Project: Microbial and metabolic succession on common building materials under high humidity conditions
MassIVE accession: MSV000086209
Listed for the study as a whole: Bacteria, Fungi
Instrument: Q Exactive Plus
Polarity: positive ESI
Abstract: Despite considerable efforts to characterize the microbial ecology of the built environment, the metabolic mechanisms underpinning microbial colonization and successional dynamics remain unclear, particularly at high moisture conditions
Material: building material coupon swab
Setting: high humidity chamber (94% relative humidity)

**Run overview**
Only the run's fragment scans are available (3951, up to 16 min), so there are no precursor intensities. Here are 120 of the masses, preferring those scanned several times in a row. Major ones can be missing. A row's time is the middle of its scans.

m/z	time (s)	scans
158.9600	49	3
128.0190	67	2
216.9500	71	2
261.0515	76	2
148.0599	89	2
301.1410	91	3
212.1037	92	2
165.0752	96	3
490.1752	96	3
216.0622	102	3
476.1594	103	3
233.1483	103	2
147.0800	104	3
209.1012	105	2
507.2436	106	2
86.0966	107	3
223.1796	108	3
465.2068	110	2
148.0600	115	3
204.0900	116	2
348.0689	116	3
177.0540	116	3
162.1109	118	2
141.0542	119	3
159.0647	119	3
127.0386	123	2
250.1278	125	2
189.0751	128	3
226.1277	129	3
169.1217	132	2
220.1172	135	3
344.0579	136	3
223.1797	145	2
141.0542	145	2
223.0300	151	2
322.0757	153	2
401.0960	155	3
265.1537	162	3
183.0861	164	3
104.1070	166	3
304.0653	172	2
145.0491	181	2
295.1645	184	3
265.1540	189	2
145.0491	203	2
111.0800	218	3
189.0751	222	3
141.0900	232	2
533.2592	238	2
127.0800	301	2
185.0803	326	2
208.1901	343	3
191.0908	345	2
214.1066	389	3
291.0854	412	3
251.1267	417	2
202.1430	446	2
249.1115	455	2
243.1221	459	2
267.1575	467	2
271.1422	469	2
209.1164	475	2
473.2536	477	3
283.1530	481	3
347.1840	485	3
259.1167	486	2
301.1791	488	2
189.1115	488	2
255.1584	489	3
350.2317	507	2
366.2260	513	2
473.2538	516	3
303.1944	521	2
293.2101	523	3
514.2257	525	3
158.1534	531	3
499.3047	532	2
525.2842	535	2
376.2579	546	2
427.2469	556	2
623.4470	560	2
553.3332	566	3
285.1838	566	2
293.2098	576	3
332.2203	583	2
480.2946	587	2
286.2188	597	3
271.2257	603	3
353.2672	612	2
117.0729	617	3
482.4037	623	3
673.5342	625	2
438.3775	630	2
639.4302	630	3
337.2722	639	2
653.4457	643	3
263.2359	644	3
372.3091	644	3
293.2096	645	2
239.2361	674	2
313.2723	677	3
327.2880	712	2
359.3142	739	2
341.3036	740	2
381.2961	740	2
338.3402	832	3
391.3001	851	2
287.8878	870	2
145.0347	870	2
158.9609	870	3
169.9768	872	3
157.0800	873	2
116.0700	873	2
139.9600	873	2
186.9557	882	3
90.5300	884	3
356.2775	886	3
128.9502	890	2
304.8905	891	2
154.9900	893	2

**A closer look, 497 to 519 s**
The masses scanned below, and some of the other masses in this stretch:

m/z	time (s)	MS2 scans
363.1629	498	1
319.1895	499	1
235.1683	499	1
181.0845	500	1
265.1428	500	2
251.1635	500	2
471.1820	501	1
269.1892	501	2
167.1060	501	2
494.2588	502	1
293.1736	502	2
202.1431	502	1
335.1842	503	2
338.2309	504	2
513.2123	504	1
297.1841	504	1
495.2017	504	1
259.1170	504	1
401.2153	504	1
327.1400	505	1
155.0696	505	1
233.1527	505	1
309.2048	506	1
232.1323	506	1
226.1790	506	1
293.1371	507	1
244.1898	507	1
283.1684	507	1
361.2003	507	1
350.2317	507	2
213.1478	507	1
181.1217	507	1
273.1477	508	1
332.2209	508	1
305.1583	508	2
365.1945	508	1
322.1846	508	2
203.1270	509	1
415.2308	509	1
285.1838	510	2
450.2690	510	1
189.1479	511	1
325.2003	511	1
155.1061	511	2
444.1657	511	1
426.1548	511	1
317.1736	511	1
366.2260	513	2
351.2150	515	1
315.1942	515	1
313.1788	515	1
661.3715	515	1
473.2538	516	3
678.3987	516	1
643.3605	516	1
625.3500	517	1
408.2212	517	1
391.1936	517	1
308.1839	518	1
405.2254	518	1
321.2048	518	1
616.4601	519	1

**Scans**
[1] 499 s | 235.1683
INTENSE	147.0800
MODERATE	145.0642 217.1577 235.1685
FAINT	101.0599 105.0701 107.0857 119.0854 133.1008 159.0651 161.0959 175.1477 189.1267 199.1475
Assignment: The ion is C15H23O2+.
Peak formulas, by exact mass: 101.0599 C5H9O2+ loss of C10H14 | 105.0701 C8H9+ loss of C7H14O2 | 107.0857 C8H11+ loss of C7H12O2 | 119.0854 C9H11+ loss of C6H12O2 | 133.1008 C10H13+ loss of C5H10O2 | 147.0800 C10H11O+ loss of C5H12O | 161.0959 C11H13O+ loss of C4H10O | 175.1477 C13H19+ loss of C2H4O2 | 189.1267 C13H17O+ loss of C2H6O | 199.1475 C15H19+ loss of 2 H2O | 217.1577 C15H21O+ loss of H2O | 235.1685 C15H23O2+ precursor

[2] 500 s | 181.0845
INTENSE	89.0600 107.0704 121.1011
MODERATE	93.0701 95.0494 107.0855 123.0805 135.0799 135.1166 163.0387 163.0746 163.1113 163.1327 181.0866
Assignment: Ion C10H13O3+, likely [M+H]+ of C10H12O3; structure open.
Peak formulas, by exact mass: 89.0600 C4H9O2+ loss of C6H4O | 93.0701 C7H9+ loss of C3H4O3 | 95.0494 C6H7O+ loss of C4H6O2 | 107.0855 C8H11+ loss of C2H2O3 | 123.0805 C8H11O+ loss of C2H2O2 | 135.0799 C9H11O+ loss of CH2O2 | 163.0746 C10H11O2+ loss of H2O | 181.0866 C10H13O3+ precursor

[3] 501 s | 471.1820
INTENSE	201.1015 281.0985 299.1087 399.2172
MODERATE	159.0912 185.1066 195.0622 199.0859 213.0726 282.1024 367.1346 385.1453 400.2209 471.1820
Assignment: [M+Na]+ of C20H32O11; best candidate, uncertain: CC(O)CC(=O)OC(C)CC(=O)OC(C)CC(=O)OC(C)CC(=O)OC(C)CC(=O)O. Another ion of the same compound would help confirm this.
Peak formulas, by exact mass: 195.0622 C8H12NaO4+ | 213.0726 C8H14NaO5+ | 281.0985 C12H18NaO6+ loss of C8H14O5 | 299.1087 C12H20NaO7+ loss of C8H12O4 | 367.1346 C16H24NaO8+ loss of C4H8O3 | 385.1453 C16H26NaO9+ loss of C4H6O2 | 471.1820 C20H32NaO11+ precursor

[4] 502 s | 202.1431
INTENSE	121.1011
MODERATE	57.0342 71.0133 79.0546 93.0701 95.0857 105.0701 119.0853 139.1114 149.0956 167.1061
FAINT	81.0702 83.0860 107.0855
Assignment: Ion C10H20NO3+, likely [M+NH4]+ of C10H16O3; structure open.
Peak formulas, by exact mass: 57.0342 C3H5O+ loss of C7H15NO2 | 71.0133 C3H3O2+ loss of C7H17NO | 79.0546 C6H7+ | 81.0702 C6H9+ loss of C4H11NO3 | 83.0860 C6H11+ loss of C4H9NO3 | 93.0701 C7H9+ | 95.0857 C7H11+ loss of C3H9NO3 | 105.0701 C8H9+ | 107.0855 C8H11+ | 119.0853 C9H11+ | 121.1011 C9H13+ | 139.1114 C9H15O+ loss of CH5NO2 | 149.0956 C10H13O+ loss of 2 H2O + NH3 | 167.1061 C10H15O2+ loss of H2O + NH3

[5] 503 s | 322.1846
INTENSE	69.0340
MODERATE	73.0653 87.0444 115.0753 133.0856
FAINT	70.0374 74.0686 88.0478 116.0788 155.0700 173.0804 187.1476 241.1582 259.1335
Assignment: Ion C14H28NO7+, likely [M+NH4]+ of C14H24O7; structure open.
Peak formulas, by exact mass: 69.0340 C4H5O+ | 73.0653 C4H9O+ | 87.0444 C4H7O2+ | 115.0753 C6H11O2+ | 133.0856 C6H13O3+ loss of C8H15NO4 | 155.0700 C8H11O3+
Ranked candidates for C14H24O7 [M+NH4]+: CCOC(=O)CC(C)OC(=O)CC(C)OC(=O)CC(C)O 0.39 | other 0.61

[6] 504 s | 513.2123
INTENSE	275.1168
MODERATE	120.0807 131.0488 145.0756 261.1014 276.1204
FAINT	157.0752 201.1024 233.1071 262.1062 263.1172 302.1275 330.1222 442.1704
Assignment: Ion C29H29N4O5+, likely [M+H]+ of C29H28N4O5; structure open.
Peak formulas, by exact mass: 120.0807 C8H10N+ | 131.0488 C9H7O+ | 145.0756 C9H9N2+ | 261.1014 C17H13N2O+ | 263.1172 C17H15N2O+ | 275.1168 C18H15N2O+ | 330.1222 C20H16N3O2+ loss of C9H13NO3

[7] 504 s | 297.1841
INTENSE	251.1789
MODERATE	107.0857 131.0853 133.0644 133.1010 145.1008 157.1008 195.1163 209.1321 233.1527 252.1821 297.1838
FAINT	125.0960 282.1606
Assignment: The ion is C20H25O2+. Class: Prenol lipids. Possibly formed in the source.
Peak formulas, by exact mass: 107.0857 C8H11+ loss of C12H14O2 | 125.0960 C8H13O+ loss of C12H12O | 131.0853 C10H11+ loss of C10H14O2 | 133.0644 C9H9O+ loss of C11H16O | 133.1010 C10H13+ loss of C10H12O2 | 145.1008 C11H13+ loss of C9H12O2 | 157.1008 C12H13+ loss of C8H12O2 | 195.1163 C15H15+ loss of C5H10O2 | 209.1321 C16H17+ loss of C4H8O2 | 233.1527 C15H21O2+ loss of C5H4 | 251.1789 C19H23+ loss of CH2O2 | 297.1838 C20H25O2+ precursor

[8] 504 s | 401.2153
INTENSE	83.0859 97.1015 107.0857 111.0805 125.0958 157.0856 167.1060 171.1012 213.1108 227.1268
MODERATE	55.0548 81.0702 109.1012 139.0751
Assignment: The ion is C20H33O8+.
Peak formulas, by exact mass: 55.0548 C4H7+ | 81.0702 C6H9+ | 83.0859 C6H11+ | 97.1015 C7H13+ | 107.0857 C8H11+ | 109.1012 C8H13+ | 111.0805 C7H11O+ | 125.0958 C8H13O+ | 139.0751 C8H11O2+ | 157.0856 C8H13O3+ | 167.1060 C10H15O2+ | 171.1012 C9H15O3+ | 227.1268 C12H19O4+ loss of C8H14O4

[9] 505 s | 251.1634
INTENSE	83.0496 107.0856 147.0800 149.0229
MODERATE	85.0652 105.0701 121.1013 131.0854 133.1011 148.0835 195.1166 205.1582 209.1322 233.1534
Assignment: The ion is C15H23O3+.
Peak formulas, by exact mass: 83.0496 C5H7O+ loss of C10H16O2 | 85.0652 C5H9O+ loss of C10H14O2 | 105.0701 C8H9+ loss of C7H14O3 | 107.0856 C8H11+ loss of C7H12O3 | 121.1013 C9H13+ loss of C6H10O3 | 131.0854 C10H11+ loss of C5H12O3 | 133.1011 C10H13+ loss of C5H10O3 | 147.0800 C10H11O+ loss of C5H12O2 | 205.1582 C14H21O+ loss of CH2O2 | 233.1534 C15H21O2+ loss of H2O

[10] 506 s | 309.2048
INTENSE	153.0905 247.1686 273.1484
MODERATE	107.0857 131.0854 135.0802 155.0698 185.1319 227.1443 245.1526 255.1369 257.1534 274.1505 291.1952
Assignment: The ion is C18H29O4+.
Peak formulas, by exact mass: 107.0857 C8H11+ | 131.0854 C10H11+ loss of C8H18O4 | 135.0802 C9H11O+ loss of C9H18O3 | 153.0905 C9H13O2+ loss of C9H16O2 | 155.0698 C8H11O3+ loss of C10H18O | 245.1526 C16H21O2+ | 247.1686 C16H23O2+ loss of C2H6O2 | 257.1534 C17H21O2+ | 291.1952 C18H27O3+ loss of H2O

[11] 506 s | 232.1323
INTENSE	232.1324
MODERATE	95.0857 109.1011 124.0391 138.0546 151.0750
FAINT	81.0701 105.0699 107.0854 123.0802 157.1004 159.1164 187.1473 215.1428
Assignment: Ion C14H18NO2+, likely [M+H]+ of C14H17NO2; structure open.
Peak formulas, by exact mass: 81.0701 C6H9+ loss of C8H9NO2 | 95.0857 C7H11+ loss of C7H7NO2 | 105.0699 C8H9+ loss of C6H9NO2 | 107.0854 C8H11+ loss of C6H7NO2 | 109.1011 C8H13+ loss of C6H5NO2 | 123.0802 C8H11O+ loss of C6H7NO | 124.0391 C6H6NO2+ loss of C8H12 | 138.0546 C7H8NO2+ loss of C7H10 | 151.0750 C9H11O2+ loss of C5H7N | 157.1004 C12H13+ loss of C2H5NO2 | 159.1164 C12H15+ loss of C2H3NO2 | 232.1324 C14H18NO2+ precursor

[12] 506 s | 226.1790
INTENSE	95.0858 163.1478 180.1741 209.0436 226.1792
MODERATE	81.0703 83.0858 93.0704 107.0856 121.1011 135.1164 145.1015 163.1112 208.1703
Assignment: The ion is C13H24NO2+.
Peak formulas, by exact mass: 81.0703 C6H9+ loss of C7H15NO2 | 83.0858 C6H11+ loss of C7H13NO2 | 93.0704 C7H9+ loss of C6H15NO2 | 95.0858 C7H11+ loss of C6H13NO2 | 107.0856 C8H11+ loss of C5H13NO2 | 121.1011 C9H13+ loss of C4H11NO2 | 135.1164 C10H15+ loss of C3H9NO2 | 145.1015 C11H13+ | 163.1112 C11H15O+ | 163.1478 C12H19+ loss of CH5NO2 | 180.1741 C12H22N+ loss of CH2O2 | 208.1703 C13H22NO+ loss of H2O | 226.1792 C13H24NO2+ precursor

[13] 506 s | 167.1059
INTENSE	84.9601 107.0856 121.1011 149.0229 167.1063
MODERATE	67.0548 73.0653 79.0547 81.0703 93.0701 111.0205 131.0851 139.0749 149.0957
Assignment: The ion is C10H15O2+.
Peak formulas, by exact mass: 67.0548 C5H7+ loss of C5H8O2 | 73.0653 C4H9O+ loss of C6H6O | 79.0547 C6H7+ loss of C4H8O2 | 81.0703 C6H9+ loss of C4H6O2 | 93.0701 C7H9+ loss of C3H6O2 | 107.0856 C8H11+ loss of C2H4O2 | 121.1011 C9H13+ loss of CH2O2 | 131.0851 C10H11+ loss of 2 H2O | 139.0749 C8H11O2+ loss of C2H4 | 149.0957 C10H13O+ loss of H2O | 167.1063 C10H15O2+ precursor

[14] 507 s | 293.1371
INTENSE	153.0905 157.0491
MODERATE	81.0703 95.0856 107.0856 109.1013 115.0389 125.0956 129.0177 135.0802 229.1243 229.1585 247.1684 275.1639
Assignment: The ion is C16H21O5+.
Peak formulas, by exact mass: 81.0703 C6H9+ | 95.0856 C7H11+ loss of C9H10O5 | 107.0856 C8H11+ loss of C8H10O5 | 109.1013 C8H13+ loss of C8H8O5 | 115.0389 C5H7O3+ loss of C11H14O2 | 125.0956 C8H13O+ loss of C8H8O4 | 129.0177 C5H5O4+ loss of C11H16O | 135.0802 C9H11O+ loss of C7H10O4 | 153.0905 C9H13O2+ loss of C7H8O3 | 157.0491 C7H9O4+ loss of C9H12O

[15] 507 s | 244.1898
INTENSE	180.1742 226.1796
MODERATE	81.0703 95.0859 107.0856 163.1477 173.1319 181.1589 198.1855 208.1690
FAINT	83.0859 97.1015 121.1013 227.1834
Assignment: Ion C13H26NO3+, likely [M+H]+ of C13H25NO3; structure open.
Peak formulas, by exact mass: 81.0703 C6H9+ loss of C7H17NO3 | 83.0859 C6H11+ loss of C7H15NO3 | 95.0859 C7H11+ loss of C6H15NO3 | 97.1015 C7H13+ loss of C6H13NO3 | 107.0856 C8H11+ | 121.1013 C9H13+ | 163.1477 C12H19+ | 173.1319 C13H17+ | 180.1742 C12H22N+ loss of CH2O2 + H2O | 181.1589 C12H21O+ loss of CH5NO2 | 198.1855 C12H24NO+ loss of CH2O2 | 208.1690 C13H22NO+ loss of 2 H2O | 226.1796 C13H24NO2+ loss of H2O
Ranked candidates for C13H25NO3 [M+H]+: 13-amino-13-oxotridecanoic acid, NC(=O)CCCCCCCCCCCC(=O)O (in silico) 0.21 | other 0.79

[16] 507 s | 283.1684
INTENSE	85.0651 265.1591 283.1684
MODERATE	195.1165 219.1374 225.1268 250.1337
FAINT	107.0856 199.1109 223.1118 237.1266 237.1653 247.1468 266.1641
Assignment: The ion is C19H23O2+.
Peak formulas, by exact mass: 85.0651 C5H9O+ loss of C14H14O | 107.0856 C8H11+ loss of C11H12O2 | 195.1165 C15H15+ loss of C4H8O2 | 199.1109 C14H15O+ loss of C5H8O | 219.1374 C14H19O2+ loss of C5H4 | 223.1118 C16H15O+ loss of C3H8O | 225.1268 C16H17O+ loss of C3H6O | 237.1266 C17H17O+ loss of C2H6O | 265.1591 C19H21O+ loss of H2O | 283.1684 C19H23O2+ precursor

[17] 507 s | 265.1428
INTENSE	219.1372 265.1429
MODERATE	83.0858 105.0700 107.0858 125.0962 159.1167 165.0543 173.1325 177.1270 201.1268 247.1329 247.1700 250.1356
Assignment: The ion is C15H21O4+.
Peak formulas, by exact mass: 83.0858 C6H11+ loss of C9H10O4 | 105.0700 C8H9+ loss of C7H12O4 | 107.0858 C8H11+ loss of C7H10O4 | 125.0962 C8H13O+ loss of C7H8O3 | 159.1167 C12H15+ loss of C3H6O4 | 165.0543 C9H9O3+ loss of C6H12O | 173.1325 C13H17+ loss of C2H4O4 | 177.1270 C12H17O+ loss of C3H4O3 | 201.1268 C14H17O+ loss of CH2O2 + H2O | 219.1372 C14H19O2+ loss of CH2O2 | 247.1329 C15H19O3+ loss of H2O | 265.1429 C15H21O4+ precursor

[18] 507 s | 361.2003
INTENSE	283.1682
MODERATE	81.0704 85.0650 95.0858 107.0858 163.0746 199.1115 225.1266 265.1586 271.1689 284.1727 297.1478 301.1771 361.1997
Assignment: The ion is C21H29O5+.
Peak formulas, by exact mass: 81.0704 C6H9+ | 85.0650 C5H9O+ | 95.0858 C7H11+ | 107.0858 C8H11+ | 163.0746 C10H11O2+ loss of C11H18O3 | 199.1115 C14H15O+ loss of C7H14O4 | 225.1266 C16H17O+ loss of C5H12O4 | 265.1586 C19H21O+ | 271.1689 C18H23O2+ loss of C3H6O3 | 283.1682 C19H23O2+ loss of C2H6O3 | 297.1478 C19H21O3+ | 361.1997 C21H29O5+ precursor

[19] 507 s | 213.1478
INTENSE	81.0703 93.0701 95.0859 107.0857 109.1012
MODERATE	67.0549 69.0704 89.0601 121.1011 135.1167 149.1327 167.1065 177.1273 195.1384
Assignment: Ion C12H21O3+, likely [M+H]+ of C12H20O3; structure open.
Peak formulas, by exact mass: 67.0549 C5H7+ loss of C7H14O3 | 69.0704 C5H9+ loss of C7H12O3 | 81.0703 C6H9+ loss of C6H12O3 | 93.0701 C7H9+ loss of C5H12O3 | 95.0859 C7H11+ loss of C5H10O3 | 107.0857 C8H11+ loss of C4H10O3 | 109.1012 C8H13+ loss of C4H8O3 | 121.1011 C9H13+ loss of C3H8O3 | 135.1167 C10H15+ loss of C2H6O3 | 149.1327 C11H17+ loss of CH2O2 + H2O | 167.1065 C10H15O2+ loss of C2H6O | 177.1273 C12H17O+ loss of 2 H2O | 195.1384 C12H19O2+ loss of H2O

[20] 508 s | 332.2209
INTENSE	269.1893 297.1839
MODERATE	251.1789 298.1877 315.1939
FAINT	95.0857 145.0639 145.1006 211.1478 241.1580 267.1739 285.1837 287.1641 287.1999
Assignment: The ion is C20H30NO3+.
Peak formulas, by exact mass: 95.0857 C7H11+ | 145.0639 C10H9O+ loss of C10H21NO2 | 145.1006 C11H13+ loss of C9H17NO3 | 211.1478 C16H19+ loss of C4H11NO3 | 241.1580 C17H21O+ loss of C3H9NO2 | 251.1789 C19H23+ | 267.1739 C19H23O+ | 269.1893 C19H25O+ loss of CH5NO2 | 285.1837 C19H25O2+ loss of CH5NO | 287.1641 C18H23O3+ loss of C2H7N | 287.1999 C19H27O2+ loss of CH3NO | 297.1839 C20H25O2+ loss of H2O + NH3 | 315.1939 C20H27O3+ loss of NH3

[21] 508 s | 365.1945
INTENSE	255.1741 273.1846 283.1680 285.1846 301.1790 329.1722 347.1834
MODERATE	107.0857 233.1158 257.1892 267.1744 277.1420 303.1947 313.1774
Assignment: Ion C20H29O6+, likely [M+H]+ of C20H28O6; structure open.
Peak formulas, by exact mass: 107.0857 C8H11+ | 255.1741 C18H23O+ loss of C2H6O5 | 257.1892 C18H25O+ loss of C2H4O5 | 267.1744 C19H23O+ | 273.1846 C18H25O2+ loss of C2H4O4 | 283.1680 C19H23O2+ | 285.1846 C19H25O2+ loss of CH4O4 | 301.1790 C19H25O3+ loss of CH2O2 + H2O | 303.1947 C19H27O3+ loss of CH2O3

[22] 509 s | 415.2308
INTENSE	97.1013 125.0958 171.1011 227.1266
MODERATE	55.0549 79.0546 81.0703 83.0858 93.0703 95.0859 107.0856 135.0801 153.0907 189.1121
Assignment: The ion is C21H35O8+.
Peak formulas, by exact mass: 55.0549 C4H7+ | 79.0546 C6H7+ | 81.0703 C6H9+ | 83.0858 C6H11+ | 93.0703 C7H9+ | 95.0859 C7H11+ | 97.1013 C7H13+ | 107.0856 C8H11+ | 125.0958 C8H13O+ | 135.0801 C9H11O+ | 153.0907 C9H13O2+ | 171.1011 C9H15O3+ | 189.1121 C9H17O4+ | 227.1266 C12H19O4+ loss of C9H16O4

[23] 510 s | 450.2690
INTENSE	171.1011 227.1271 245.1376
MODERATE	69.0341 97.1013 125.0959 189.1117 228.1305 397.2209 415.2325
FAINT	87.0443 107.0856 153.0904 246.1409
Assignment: Best ion formula, uncertain: C21H40NO9+.
Peak formulas, by exact mass: 69.0341 C4H5O+ | 87.0443 C4H7O2+ | 97.1013 C7H13+ | 107.0856 C8H11+ | 125.0959 C8H13O+ | 153.0904 C9H13O2+ | 171.1011 C9H15O3+ | 189.1117 C9H17O4+ | 227.1271 C12H19O4+ | 245.1376 C12H21O5+ | 397.2209 C21H33O7+ loss of 2 H2O + NH3 | 415.2325 C21H35O8+ loss of H2O + NH3

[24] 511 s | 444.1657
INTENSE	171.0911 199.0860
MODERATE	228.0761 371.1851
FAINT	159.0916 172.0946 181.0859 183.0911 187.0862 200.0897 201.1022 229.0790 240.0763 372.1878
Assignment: C24H21N5O4, [M+H]+: BRD-K35234321-001-01-9 or an isomer (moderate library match). CC1C(=O)N2c3ccccc3C3(O)CC4C(=O)NC(C)(c5nc6ccccc6c(=O)n54)N1C23.
Peak formulas, by exact mass: 171.0911 C11H11N2+ | 187.0862 C11H11N2O+ | 199.0860 C12H11N2O+ | 228.0761 C12H10N3O2+ | 240.0763 C13H10N3O2+

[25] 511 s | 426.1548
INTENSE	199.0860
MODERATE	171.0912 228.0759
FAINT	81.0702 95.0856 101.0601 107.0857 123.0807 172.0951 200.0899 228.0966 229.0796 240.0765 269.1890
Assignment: Comes out with scan 24, and together they fit one molecule, C24H21N5O4, as [M+H]+ there and [M+H-H2O]+ here. That would make the ion C24H20N5O3+.
Peak formulas, by exact mass: 171.0912 C11H11N2+ | 199.0860 C12H11N2O+ | 228.0759 C12H10N3O2+ loss of C12H10N2O | 240.0765 C13H10N3O2+ loss of C11H10N2O

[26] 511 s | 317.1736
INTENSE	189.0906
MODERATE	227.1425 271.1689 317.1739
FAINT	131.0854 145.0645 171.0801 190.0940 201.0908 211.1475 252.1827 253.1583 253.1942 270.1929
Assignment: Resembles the [M+H]+ spectrum of 1,4a-dimethyl-9-oxo-7-propan-2-yl-3,4,10,10a-tetrahydro-2H-phenanthrene-1-carboxylic acid (CC(C)c1ccc2c(c1)C(=O)CC1C(C)(C(=O)O)CCCC21C, m/z 315.1955); the precursor differs by +O -CH2. (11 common, 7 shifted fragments) That gives C19H24O4 ([M+H]+). Treat the relationship as a lead only.
Peak formulas, by exact mass: 131.0854 C10H11+ loss of C9H14O4 | 145.0645 C10H9O+ loss of C9H16O3 | 171.0801 C12H11O+ loss of C7H14O3 | 189.0906 C12H13O2+ loss of C7H12O2 | 201.0908 C13H13O2+ loss of C6H12O2 | 227.1425 C16H19O+ loss of C3H6O3 | 253.1583 C18H21O+ loss of CH2O2 + H2O | 271.1689 C18H23O2+ loss of CH2O2 | 317.1739 C19H25O4+ precursor

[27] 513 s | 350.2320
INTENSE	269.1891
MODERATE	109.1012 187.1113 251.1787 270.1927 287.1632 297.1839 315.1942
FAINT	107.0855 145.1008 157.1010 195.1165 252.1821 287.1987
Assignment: Tentatively CC(C)(O)c1ccc2c(c1)C(O)CC1C(C)(C(=O)O)CCCC21C or a related isomer (C20H28O4, [M+NH4]+).
Peak formulas, by exact mass: 107.0855 C8H11+ | 109.1012 C8H13+ | 145.1008 C11H13+ | 157.1010 C12H13+ loss of C8H19NO4 | 187.1113 C13H15O+ loss of C7H17NO3 | 251.1787 C19H23+ | 269.1891 C19H25O+ | 287.1632 C18H23O3+ | 297.1839 C20H25O2+ loss of 2 H2O + NH3 | 315.1942 C20H27O3+ loss of H2O + NH3
Ranked candidates for C20H28O4 [M+NH4]+: CC(C)(O)c1ccc2c(c1)C(O)CC1C(C)(C(=O)O)CCCC21C 0.19 | CC(CO)c1ccc2c(c1)C(O)CC1C(C)(C(=O)O)CCCC21C 0.05 | 1beta,7beta-Dihydroxydehydroabietic acid, CC(C)c1ccc2c(c1)C(O)CC1C(C)(C(=O)O)CCC(O)C21C 0.03 | other 0.73

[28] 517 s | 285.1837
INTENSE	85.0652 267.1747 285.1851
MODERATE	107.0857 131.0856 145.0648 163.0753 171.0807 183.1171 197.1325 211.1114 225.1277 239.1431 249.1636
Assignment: The ion is C19H25O2+.
Peak formulas, by exact mass: 85.0652 C5H9O+ | 107.0857 C8H11+ loss of C11H14O2 | 131.0856 C10H11+ loss of C9H14O2 | 145.0648 C10H9O+ loss of C9H16O | 163.0753 C10H11O2+ loss of C9H14 | 171.0807 C12H11O+ loss of C7H14O | 183.1171 C14H15+ loss of C5H10O2 | 197.1325 C15H17+ loss of C4H8O2 | 211.1114 C15H15O+ loss of C4H10O | 225.1277 C16H17O+ loss of C3H8O | 239.1431 C17H19O+ loss of C2H6O | 249.1636 C19H21+ loss of 2 H2O | 267.1747 C19H23O+ loss of H2O | 285.1851 C19H25O2+ precursor

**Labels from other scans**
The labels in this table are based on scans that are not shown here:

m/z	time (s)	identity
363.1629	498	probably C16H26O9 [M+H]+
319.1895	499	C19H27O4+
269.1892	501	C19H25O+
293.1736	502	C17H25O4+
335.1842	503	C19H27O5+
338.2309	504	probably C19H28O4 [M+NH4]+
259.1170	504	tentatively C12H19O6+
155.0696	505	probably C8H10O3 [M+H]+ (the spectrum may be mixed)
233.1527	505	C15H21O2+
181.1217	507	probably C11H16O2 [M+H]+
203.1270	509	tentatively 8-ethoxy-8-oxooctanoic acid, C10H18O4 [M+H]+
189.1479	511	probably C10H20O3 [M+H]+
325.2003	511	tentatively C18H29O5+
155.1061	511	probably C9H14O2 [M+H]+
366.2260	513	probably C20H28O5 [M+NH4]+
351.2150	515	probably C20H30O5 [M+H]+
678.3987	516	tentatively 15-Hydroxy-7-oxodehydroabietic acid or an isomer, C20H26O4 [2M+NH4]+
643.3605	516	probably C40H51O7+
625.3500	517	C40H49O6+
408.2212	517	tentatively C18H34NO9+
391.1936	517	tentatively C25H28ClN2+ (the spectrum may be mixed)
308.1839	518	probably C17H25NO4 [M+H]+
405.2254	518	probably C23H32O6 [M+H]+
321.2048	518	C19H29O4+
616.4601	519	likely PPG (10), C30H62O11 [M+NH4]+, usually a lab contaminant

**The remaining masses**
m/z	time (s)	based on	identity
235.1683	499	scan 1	C15H23O2+
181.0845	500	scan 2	probably C10H12O3 [M+H]+
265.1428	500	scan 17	C15H21O4+
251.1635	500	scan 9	C15H23O3+
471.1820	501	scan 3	tentatively CC(O)CC(=O)OC(C)CC(=O)OC(C)CC(=O)OC(C)CC(=O)OC(C)CC(=O)O, C20H32O11 [M+Na]+
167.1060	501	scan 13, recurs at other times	C10H15O2+ (perhaps background, or a peak's tail)
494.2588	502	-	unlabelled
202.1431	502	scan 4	probably C10H16O3 [M+NH4]+
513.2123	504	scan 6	probably C29H28N4O5 [M+H]+
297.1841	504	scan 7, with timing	probably [M+H-2H2O]+ of the molecule that gives 350.2317 (C20H28O4)
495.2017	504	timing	probably [M+H-H2O]+ of the molecule that gives 513.2123 (C29H28N4O5)
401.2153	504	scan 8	C20H33O8+
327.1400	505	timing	probably [M+Na]+ of the molecule that gives 322.1846 (C14H24O7)
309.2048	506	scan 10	C18H29O4+
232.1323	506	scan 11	probably C14H17NO2 [M+H]+
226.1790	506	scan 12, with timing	probably [M+H-H2O]+ of the molecule that gives 244.1898 (C13H25NO3)
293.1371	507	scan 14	C16H21O5+
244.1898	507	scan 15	probably C13H25NO3 [M+H]+
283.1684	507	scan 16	C19H23O2+
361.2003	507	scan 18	C21H29O5+
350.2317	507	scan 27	tentatively CC(C)(O)c1ccc2c(c1)C(O)CC1C(C)(C(=O)O)CCCC21C or an isomer, C20H28O4 [M+NH4]+
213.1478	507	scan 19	probably C12H20O3 [M+H]+
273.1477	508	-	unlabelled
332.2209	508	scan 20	C20H30NO3+
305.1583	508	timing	probably [M+H]+ of the molecule that gives 322.1846 (C14H24O7)
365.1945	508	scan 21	probably C20H28O6 [M+H]+
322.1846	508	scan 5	probably C14H24O7 [M+NH4]+
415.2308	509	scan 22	C21H35O8+
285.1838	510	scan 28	C19H25O2+
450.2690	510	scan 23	tentatively C21H40NO9+
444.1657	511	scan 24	tentatively BRD-K35234321-001-01-9 or an isomer, C24H21N5O4 [M+H]+
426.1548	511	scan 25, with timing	probably [M+H-H2O]+ of the molecule that gives 444.1657 (tentatively BRD-K35234321-001-01-9 or an isomer)
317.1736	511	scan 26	probably C19H24O4 [M+H]+
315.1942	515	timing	probably [M+H-2H2O]+ of the molecule that gives 351.2150 (C20H30O5)
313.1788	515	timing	probably [M+H-H2O]+ of the molecule that gives 678.3987 (tentatively 15-Hydroxy-7-oxodehydroabietic acid or an isomer)
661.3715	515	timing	probably [2M+H]+ of the molecule that gives 678.3987 (tentatively 15-Hydroxy-7-oxodehydroabietic acid or an isomer)
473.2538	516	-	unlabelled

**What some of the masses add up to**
- At 504 s, 2 masses probably come from one molecule, C29H28N4O5: 513.2123 [M+H]+ and 495.2017 [M+H-H2O]+.
- At 507 s, 2 masses probably come from one molecule, C13H25NO3: 244.1898 [M+H]+ and 226.1790 [M+H-H2O]+.
- At 507 s, 2 masses probably come from one molecule, tentatively CC(C)(O)c1ccc2c(c1)C(O)CC1C(C)(C(=O)O)CCCC21C or an isomer (C20H28O4): 350.2317 [M+NH4]+ and 297.1841 [M+H-2H2O]+.
- At 508 s, 3 masses probably come from one molecule, C14H24O7: 322.1846 [M+NH4]+, 305.1583 [M+H]+ and 327.1400 [M+Na]+.
- At 511 s, 2 masses probably come from one molecule, tentatively BRD-K35234321-001-01-9 or an isomer (C24H21N5O4): 444.1657 [M+H]+ and 426.1548 [M+H-H2O]+.
- At 515 s, 2 masses probably come from one molecule, C20H30O5: 351.2150 [M+H]+ and 315.1942 [M+H-2H2O]+.
- At 516 s, 3 masses probably come from one molecule, tentatively 15-Hydroxy-7-oxodehydroabietic acid or an isomer (C20H26O4): 678.3987 [2M+NH4]+, 313.1788 [M+H-H2O]+ and 661.3715 [2M+H]+.